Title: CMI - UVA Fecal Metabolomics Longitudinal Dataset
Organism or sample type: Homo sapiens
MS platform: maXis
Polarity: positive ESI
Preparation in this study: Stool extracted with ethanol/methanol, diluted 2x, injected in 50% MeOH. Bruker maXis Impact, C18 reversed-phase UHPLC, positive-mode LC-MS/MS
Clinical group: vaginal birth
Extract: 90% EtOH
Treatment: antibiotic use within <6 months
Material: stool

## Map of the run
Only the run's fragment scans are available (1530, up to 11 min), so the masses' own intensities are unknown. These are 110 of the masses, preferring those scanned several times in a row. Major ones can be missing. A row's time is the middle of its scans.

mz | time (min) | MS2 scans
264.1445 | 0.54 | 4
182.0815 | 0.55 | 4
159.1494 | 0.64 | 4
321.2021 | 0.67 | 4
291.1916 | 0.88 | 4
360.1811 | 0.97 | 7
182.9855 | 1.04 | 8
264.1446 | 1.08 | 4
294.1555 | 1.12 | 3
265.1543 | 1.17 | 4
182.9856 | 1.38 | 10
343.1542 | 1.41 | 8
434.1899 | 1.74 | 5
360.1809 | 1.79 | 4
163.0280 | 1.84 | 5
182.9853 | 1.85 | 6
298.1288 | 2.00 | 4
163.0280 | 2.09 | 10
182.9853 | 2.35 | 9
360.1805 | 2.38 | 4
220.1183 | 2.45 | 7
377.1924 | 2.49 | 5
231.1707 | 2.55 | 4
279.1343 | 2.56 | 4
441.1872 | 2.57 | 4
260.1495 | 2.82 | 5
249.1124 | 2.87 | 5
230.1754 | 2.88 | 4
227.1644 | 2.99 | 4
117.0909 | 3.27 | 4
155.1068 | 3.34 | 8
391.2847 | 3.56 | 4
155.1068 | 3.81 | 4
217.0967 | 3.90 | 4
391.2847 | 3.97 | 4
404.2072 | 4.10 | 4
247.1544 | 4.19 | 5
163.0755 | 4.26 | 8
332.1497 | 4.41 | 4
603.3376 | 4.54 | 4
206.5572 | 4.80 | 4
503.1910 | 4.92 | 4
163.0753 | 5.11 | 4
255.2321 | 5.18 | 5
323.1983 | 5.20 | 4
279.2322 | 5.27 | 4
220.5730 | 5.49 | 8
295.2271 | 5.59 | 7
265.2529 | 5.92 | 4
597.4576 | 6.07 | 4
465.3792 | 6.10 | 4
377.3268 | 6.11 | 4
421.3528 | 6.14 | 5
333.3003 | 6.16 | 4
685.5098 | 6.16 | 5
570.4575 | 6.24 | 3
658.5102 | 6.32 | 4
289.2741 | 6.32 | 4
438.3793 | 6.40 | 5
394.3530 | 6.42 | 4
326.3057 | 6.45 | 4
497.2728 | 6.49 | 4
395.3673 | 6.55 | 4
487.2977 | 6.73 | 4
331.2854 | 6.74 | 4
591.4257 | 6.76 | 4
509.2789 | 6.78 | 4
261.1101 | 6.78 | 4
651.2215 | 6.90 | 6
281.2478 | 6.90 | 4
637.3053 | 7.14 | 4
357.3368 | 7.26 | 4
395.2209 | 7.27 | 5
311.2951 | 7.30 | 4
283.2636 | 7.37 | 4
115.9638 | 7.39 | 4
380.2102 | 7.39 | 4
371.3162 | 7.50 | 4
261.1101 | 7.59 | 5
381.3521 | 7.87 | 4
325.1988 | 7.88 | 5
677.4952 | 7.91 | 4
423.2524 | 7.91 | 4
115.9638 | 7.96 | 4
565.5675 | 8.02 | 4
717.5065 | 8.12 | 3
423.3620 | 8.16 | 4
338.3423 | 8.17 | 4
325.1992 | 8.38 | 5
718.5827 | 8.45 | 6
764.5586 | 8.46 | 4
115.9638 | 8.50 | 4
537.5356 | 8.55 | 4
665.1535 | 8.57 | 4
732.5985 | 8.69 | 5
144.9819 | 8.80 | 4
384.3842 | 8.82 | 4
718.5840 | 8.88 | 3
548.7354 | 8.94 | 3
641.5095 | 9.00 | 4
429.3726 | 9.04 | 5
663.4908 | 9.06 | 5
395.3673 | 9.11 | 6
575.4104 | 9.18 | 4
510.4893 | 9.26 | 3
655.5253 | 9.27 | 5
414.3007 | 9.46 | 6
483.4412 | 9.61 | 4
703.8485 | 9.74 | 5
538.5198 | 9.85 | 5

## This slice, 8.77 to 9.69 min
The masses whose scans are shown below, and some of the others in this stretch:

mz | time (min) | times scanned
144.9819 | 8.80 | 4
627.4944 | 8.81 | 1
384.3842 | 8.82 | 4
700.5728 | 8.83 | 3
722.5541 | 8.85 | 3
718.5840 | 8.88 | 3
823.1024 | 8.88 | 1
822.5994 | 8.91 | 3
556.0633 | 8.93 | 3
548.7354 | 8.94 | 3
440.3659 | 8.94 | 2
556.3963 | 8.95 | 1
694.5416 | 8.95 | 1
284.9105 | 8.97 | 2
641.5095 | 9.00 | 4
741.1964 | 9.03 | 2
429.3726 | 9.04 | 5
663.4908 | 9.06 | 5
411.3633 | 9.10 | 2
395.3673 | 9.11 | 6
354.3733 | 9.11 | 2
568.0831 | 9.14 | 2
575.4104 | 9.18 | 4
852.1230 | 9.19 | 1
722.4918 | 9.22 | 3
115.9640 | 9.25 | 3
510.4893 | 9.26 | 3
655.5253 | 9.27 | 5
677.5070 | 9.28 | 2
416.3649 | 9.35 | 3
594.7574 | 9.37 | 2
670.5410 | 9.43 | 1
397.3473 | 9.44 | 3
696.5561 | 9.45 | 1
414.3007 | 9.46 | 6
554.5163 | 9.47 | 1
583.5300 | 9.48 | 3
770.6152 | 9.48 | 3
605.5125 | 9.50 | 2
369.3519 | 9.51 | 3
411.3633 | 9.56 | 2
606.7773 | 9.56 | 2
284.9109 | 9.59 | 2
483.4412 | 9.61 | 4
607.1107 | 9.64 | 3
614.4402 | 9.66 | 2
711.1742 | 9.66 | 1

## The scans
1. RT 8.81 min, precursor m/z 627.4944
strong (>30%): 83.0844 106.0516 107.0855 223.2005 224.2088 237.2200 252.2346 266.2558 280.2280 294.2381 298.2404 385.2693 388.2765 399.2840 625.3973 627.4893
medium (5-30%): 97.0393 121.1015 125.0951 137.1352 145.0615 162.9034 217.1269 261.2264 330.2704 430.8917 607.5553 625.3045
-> Fragments with one fitting formula: 121.1015 C9H13+, 107.0855 C8H11+, 97.0393 C4H5N2O+.

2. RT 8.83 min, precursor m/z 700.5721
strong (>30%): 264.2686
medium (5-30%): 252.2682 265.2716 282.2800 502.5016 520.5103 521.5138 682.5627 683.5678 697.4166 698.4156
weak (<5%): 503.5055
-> Fragments are those of a hexosylceramide. Mass fits HexCer 18:1;O2/16:0, C40H77NO8, as [M+H]+.
Peak assignments:
  252.2682: C17H34N+
  264.2686: C18H34N+
  282.2800: C18H36NO+
  520.5103: C34H66NO2+ (C6H12O6 lost)
  682.5627: C40H76NO7+ (H2O lost)

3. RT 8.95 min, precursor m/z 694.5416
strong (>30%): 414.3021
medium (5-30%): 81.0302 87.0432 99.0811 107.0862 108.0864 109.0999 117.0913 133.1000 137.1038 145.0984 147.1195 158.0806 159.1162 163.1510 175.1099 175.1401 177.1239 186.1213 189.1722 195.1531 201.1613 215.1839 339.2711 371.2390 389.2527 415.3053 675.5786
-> Tentative composition C44H72NO5+.

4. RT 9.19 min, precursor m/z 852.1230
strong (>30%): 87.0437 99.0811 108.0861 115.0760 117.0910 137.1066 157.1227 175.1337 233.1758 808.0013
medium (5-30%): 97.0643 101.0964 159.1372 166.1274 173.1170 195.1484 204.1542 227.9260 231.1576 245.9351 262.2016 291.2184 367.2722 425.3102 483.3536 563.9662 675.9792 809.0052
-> Fragments with one fitting formula: 173.1170 C9H17O3+, 157.1227 C9H17O2+, 117.0910 C6H13O2+, 101.0964 C6H13O+, 97.0643 C6H9O+, 87.0437 C4H7O2+.

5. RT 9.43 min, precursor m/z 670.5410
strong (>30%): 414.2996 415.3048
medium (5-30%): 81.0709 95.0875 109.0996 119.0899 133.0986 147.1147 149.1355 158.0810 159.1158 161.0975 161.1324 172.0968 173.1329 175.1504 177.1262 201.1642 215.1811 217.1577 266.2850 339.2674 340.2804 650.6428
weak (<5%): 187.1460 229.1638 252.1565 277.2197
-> Tentative composition C42H72NO5+. Confidence 0.89.
Peak assignments:
  158.0810: C7H12NO3+
  159.1158: C12H15+
  161.1324: C12H17+
  172.0968: C8H14NO3+
  173.1329: C13H17+
  201.1642: C15H21+
  217.1577: C15H21O+
  266.2850: C18H36N+
  339.2674: C24H35O+
  414.2996: C26H40NO3+

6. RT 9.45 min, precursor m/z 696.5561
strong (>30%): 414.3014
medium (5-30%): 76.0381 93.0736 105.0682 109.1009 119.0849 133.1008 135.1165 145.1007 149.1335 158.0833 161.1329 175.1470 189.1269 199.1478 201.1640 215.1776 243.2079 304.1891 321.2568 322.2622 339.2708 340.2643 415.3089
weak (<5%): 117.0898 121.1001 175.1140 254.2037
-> Tentative composition C44H74NO5+. Confidence 0.81.
Peak assignments:
  109.1009: C8H13+
  119.0849: C9H11+
  133.1008: C10H13+
  135.1165: C10H15+
  145.1007: C11H13+
  161.1329: C12H17+
  189.1269: C13H17O+
  199.1478: C15H19+
  201.1640: C15H21+
  321.2568: C24H33+
  340.2643: C23H34NO+
  414.3014: C26H40NO3+
  415.3089: C26H41NO3+•

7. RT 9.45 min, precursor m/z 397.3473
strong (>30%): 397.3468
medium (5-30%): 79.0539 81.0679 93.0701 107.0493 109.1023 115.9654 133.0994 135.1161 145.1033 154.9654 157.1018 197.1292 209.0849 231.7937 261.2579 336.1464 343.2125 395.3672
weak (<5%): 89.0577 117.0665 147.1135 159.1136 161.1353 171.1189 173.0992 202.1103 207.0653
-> C28H45O+; most likely C28H44O as [M+H]+. No structure assigned.

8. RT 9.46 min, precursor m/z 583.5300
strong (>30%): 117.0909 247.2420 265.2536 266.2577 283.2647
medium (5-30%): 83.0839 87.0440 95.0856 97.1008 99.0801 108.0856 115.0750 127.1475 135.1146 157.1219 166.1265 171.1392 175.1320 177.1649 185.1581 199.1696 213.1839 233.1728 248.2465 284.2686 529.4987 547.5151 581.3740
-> C36H71O5+; most likely C36H70O5 as [M+H]+. No structure assigned.

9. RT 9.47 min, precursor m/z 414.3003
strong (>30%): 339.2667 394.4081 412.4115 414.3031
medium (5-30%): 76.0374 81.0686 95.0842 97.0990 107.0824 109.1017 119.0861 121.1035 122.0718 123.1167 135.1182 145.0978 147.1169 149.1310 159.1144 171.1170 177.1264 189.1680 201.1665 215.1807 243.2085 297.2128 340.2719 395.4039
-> Fragments with one fitting formula: 171.1170 C13H15+, 147.1169 C11H15+, 123.1167 C9H15+.

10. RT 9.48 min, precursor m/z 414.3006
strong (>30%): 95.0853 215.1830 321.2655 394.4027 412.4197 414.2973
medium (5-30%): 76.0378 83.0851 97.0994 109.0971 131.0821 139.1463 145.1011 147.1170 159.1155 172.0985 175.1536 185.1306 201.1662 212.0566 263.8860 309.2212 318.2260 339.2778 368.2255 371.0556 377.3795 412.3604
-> Fragments with one fitting formula: 147.1170 C11H15+, 145.1011 C11H13+, 95.0853 C7H11+, 83.0851 C6H11+.

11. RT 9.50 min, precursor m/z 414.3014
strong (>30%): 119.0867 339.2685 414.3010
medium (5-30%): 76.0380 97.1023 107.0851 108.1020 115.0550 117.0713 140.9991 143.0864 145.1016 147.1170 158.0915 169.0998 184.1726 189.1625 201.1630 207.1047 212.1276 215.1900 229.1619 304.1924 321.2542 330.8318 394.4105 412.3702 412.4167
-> The ion is C26H40NO3+. This scan alone may not settle the call.

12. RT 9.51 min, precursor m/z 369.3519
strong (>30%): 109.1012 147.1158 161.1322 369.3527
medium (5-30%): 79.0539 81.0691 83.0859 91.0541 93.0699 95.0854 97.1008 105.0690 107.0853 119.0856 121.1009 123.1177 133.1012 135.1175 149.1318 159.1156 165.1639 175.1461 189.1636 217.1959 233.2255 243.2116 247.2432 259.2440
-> C27H45+; most likely C27H48O2 as [M+H-2H2O]+. No structure assigned. Confidence 0.83. Likely class: Steroids and steroid derivatives.
Peak assignments:
  79.0539: C6H7+
  81.0691: C6H9+
  83.0859: C6H11+
  91.0541: C7H7+
  93.0699: C7H9+
  95.0854: C7H11+
  97.1008: C7H13+
  105.0690: C8H9+
  107.0853: C8H11+
  109.1012: C8H13+
  119.0856: C9H11+
  121.1009: C9H13+
  123.1177: C9H15+
  133.1012: C10H13+
  135.1175: C10H15+
  147.1158: C11H15+
  149.1318: C11H17+
  161.1322: C12H17+
  165.1639: C12H21+
  189.1636: C14H21+ (C13H24 lost)
  217.1959: C16H25+ (C11H20 lost)
  233.2255: C17H29+ (C10H16 lost)
  243.2116: C18H27+ (C9H18 lost)
  369.3527: precursor
Candidates for C27H48O2 [M+H-2H2O]+, with the chance of each:
  5-beta-cholestan-3-beta,6-beta-diol, CC(C)CCCC(C)C1CCC2C3CC(O)C4CC(O)CCC4(C)C3CCC12C (0.13)
  CC(C)CCCC(C)C1CCC2C3CCC4CC(O)CC(O)C4(C)C3CCC12C (0.06)
  5beta-cholestane-3alpha,7alpha-diol, CC(C)CCCC(C)C1CCC2C3C(O)CC4CC(O)CCC4(C)C3CCC12C (0.05)
  5alpha-Hydroxycholesterol, CC(C)CCCC(C)C1CCC2C3CCC4(O)CC(O)CCC4(C)C3CCC12C (0.05)
  none of these (0.71)

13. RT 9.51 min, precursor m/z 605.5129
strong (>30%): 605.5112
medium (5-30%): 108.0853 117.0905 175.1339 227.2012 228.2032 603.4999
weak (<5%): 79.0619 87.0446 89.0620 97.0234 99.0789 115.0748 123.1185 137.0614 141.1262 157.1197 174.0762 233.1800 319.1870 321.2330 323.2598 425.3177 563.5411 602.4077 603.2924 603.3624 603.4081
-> Appears at about the same time as scan 8, and the two masses fit one molecule, C36H70O5, as [M+H]+ there and [M+Na]+ here. The ion is then C36H70NaO5+.

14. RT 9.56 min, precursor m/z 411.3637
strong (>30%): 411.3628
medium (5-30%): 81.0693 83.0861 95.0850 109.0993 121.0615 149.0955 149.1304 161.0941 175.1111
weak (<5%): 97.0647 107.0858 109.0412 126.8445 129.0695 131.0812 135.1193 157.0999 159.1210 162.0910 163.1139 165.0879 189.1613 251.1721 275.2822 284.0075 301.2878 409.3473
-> Tentative composition C29H47O+. This scan alone may not settle the call.

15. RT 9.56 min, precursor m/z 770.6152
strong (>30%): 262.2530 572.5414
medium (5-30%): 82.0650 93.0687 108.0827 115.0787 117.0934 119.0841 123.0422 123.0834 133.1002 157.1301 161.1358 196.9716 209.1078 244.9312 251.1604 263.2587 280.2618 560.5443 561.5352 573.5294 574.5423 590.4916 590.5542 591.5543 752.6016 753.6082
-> C44H84NO9+; most likely C44H83NO9 as [M+H]+. No structure assigned.

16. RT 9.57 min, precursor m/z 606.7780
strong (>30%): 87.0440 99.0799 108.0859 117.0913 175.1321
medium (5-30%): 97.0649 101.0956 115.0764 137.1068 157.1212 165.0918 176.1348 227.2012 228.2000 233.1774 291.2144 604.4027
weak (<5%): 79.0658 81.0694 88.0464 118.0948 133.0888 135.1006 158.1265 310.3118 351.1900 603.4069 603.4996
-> Fragments with one fitting formula: 137.1068 C8H13N2+, 117.0913 C6H13O2+, 101.0956 C6H13O+, 99.0799 C6H11O+, 97.0649 C6H9O+, 87.0440 C4H7O2+.

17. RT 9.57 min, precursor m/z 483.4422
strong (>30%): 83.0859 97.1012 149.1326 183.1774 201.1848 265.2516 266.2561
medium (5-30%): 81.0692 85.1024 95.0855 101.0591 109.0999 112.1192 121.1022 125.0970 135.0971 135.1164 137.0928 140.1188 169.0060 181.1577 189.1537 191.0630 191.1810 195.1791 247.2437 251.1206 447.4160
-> C30H59O4+; most likely C30H58O4 as [M+H]+. No structure assigned. Confidence 0.92. Likely class: Fatty Acyls. This scan alone may not settle the call.
Peak assignments:
  81.0692: C6H9+
  83.0859: C6H11+
  95.0855: C7H11+
  97.1012: C7H13+
  101.0591: C5H9O2+
  125.0970: C8H13O+
  135.1164: C10H15+
  149.1326: C11H17+
  181.1577: C12H21O+
  201.1848: C12H25O2+
  265.2516: C18H33O+
Candidates for C30H58O4 [M+H]+, with the chance of each:
  10-dodecanoyloxyoctadecanoic acid, CCCCCCCCCCCC(=O)OC(CCCCCCCC)CCCCCCCCC(=O)O (0.15)
  12-dodecanoyloxyoctadecanoic acid, CCCCCCCCCCCC(=O)OC(CCCCCC)CCCCCCCCCCC(=O)O (0.07)
  11-dodecanoyloxyoctadecanoic acid, CCCCCCCCCCCC(=O)OC(CCCCCCC)CCCCCCCCCC(=O)O (0.04)
  FAHFA 30:0, CCCCCCCCCCCC(=O)OC(CCCCCCCCC)CCCCCCCC(=O)O (0.03)
  13-dodecanoyloxyoctadecanoic acid, CCCCCCCCCCCC(=O)OC(CCCCC)CCCCCCCCCCCC(=O)O (0.03)
  none of these (0.68)

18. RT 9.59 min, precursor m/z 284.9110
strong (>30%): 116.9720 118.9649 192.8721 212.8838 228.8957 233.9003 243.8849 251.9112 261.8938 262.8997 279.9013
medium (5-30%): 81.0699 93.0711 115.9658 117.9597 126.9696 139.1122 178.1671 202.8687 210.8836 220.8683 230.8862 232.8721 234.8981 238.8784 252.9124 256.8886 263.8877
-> Reads as inorganic or metal-containing ion. Confidence 0.65.

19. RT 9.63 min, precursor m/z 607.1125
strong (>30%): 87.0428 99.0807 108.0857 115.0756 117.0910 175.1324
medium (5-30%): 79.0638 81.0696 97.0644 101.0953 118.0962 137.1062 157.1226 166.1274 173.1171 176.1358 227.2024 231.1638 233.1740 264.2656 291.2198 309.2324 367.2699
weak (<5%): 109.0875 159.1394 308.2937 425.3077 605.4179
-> Fragments with one fitting formula: 173.1171 C9H17O3+, 157.1226 C9H17O2+, 117.0910 C6H13O2+, 115.0756 C6H11O2+, 99.0807 C6H11O+, 97.0644 C6H9O+, 81.0696 C6H9+.

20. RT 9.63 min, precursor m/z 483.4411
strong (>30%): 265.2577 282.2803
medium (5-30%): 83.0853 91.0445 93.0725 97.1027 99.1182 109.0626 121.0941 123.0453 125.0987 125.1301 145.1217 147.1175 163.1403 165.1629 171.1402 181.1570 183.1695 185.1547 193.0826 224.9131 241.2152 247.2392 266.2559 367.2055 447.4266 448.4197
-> C30H59O4+; most likely C30H58O4 as [M+H]+. No structure assigned. Much of the strong signal is not assigned to this ion.

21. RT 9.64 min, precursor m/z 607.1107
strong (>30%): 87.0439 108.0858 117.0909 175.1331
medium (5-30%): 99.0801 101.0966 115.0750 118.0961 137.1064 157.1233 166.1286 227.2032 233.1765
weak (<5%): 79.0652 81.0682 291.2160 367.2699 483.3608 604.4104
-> Fragments with one fitting formula: 117.0909 C6H13O2+, 115.0750 C6H11O2+, 101.0966 C6H13O+, 99.0801 C6H11O+, 87.0439 C4H7O2+.

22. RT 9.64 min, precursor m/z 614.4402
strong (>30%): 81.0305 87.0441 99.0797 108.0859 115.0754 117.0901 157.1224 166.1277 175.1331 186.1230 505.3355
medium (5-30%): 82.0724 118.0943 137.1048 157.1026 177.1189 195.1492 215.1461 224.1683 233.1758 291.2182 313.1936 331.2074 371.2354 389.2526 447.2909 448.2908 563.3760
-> Fragments with one fitting formula: 157.1224 C9H17O2+, 115.0754 C6H11O2+, 87.0441 C4H7O2+.

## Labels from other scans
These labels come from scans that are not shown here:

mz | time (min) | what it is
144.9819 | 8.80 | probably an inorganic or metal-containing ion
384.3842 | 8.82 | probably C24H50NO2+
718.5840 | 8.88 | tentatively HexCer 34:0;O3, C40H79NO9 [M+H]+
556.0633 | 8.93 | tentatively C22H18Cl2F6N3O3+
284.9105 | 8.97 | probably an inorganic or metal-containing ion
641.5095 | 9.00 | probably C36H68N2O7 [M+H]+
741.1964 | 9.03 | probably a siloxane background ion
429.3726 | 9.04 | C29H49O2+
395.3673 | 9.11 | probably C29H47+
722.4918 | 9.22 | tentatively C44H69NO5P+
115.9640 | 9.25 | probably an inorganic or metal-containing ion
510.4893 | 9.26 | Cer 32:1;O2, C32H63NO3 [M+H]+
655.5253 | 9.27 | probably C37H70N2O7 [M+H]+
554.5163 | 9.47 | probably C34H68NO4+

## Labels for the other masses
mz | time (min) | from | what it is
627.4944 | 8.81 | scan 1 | unlabelled
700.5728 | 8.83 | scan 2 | HexCer 18:1;O2/16:0, C40H77NO8 [M+H]+
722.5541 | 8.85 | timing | probably [M+Na]+ of the molecule that gives 700.5728 (HexCer 18:1;O2/16:0)
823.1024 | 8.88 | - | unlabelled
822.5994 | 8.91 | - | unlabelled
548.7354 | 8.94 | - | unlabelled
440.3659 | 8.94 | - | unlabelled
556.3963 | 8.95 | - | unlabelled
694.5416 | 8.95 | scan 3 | tentatively C44H72NO5+
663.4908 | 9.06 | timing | probably [M+Na]+ of the molecule that gives 641.5095 (C36H68N2O7)
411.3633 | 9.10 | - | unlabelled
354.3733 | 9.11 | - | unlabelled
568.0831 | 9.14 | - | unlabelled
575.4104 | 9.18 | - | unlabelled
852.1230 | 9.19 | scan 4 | unlabelled
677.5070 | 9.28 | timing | probably [M+Na]+ of the molecule that gives 655.5253 (C37H70N2O7)
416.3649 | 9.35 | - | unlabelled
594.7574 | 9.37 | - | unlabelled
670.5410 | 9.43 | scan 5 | tentatively C42H72NO5+
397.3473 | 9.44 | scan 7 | probably C28H44O [M+H]+
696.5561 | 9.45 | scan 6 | tentatively C44H74NO5+
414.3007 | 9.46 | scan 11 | probably C26H40NO3+
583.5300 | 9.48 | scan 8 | probably C36H70O5 [M+H]+
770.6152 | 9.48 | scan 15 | probably C44H83NO9 [M+H]+
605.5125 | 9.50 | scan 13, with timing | probably [M+Na]+ of the molecule that gives 583.5300 (C36H70O5)
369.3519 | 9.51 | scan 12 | probably C27H48O2 [M+H-2H2O]+
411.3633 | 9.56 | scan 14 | tentatively C29H47O+
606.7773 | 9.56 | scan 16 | unlabelled
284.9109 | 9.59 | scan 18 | probably an inorganic or metal-containing ion
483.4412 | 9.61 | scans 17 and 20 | probably C30H58O4 [M+H]+
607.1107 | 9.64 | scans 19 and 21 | unlabelled
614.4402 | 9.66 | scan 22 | unlabelled
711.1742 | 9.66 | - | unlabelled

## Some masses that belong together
- At 8.83 min, 2 masses probably come from one molecule, HexCer 18:1;O2/16:0 (C40H77NO8): 700.5728 [M+H]+ and 722.5541 [M+Na]+.
- At 9.00 min, 2 masses probably come from one molecule, C36H68N2O7: 641.5095 [M+H]+ and 663.4908 [M+Na]+.
- At 9.27 min, 2 masses probably come from one molecule, C37H70N2O7: 655.5253 [M+H]+ and 677.5070 [M+Na]+.
- At 9.48 min, 2 masses probably come from one molecule, C36H70O5: 583.5300 [M+H]+ and 605.5125 [M+Na]+.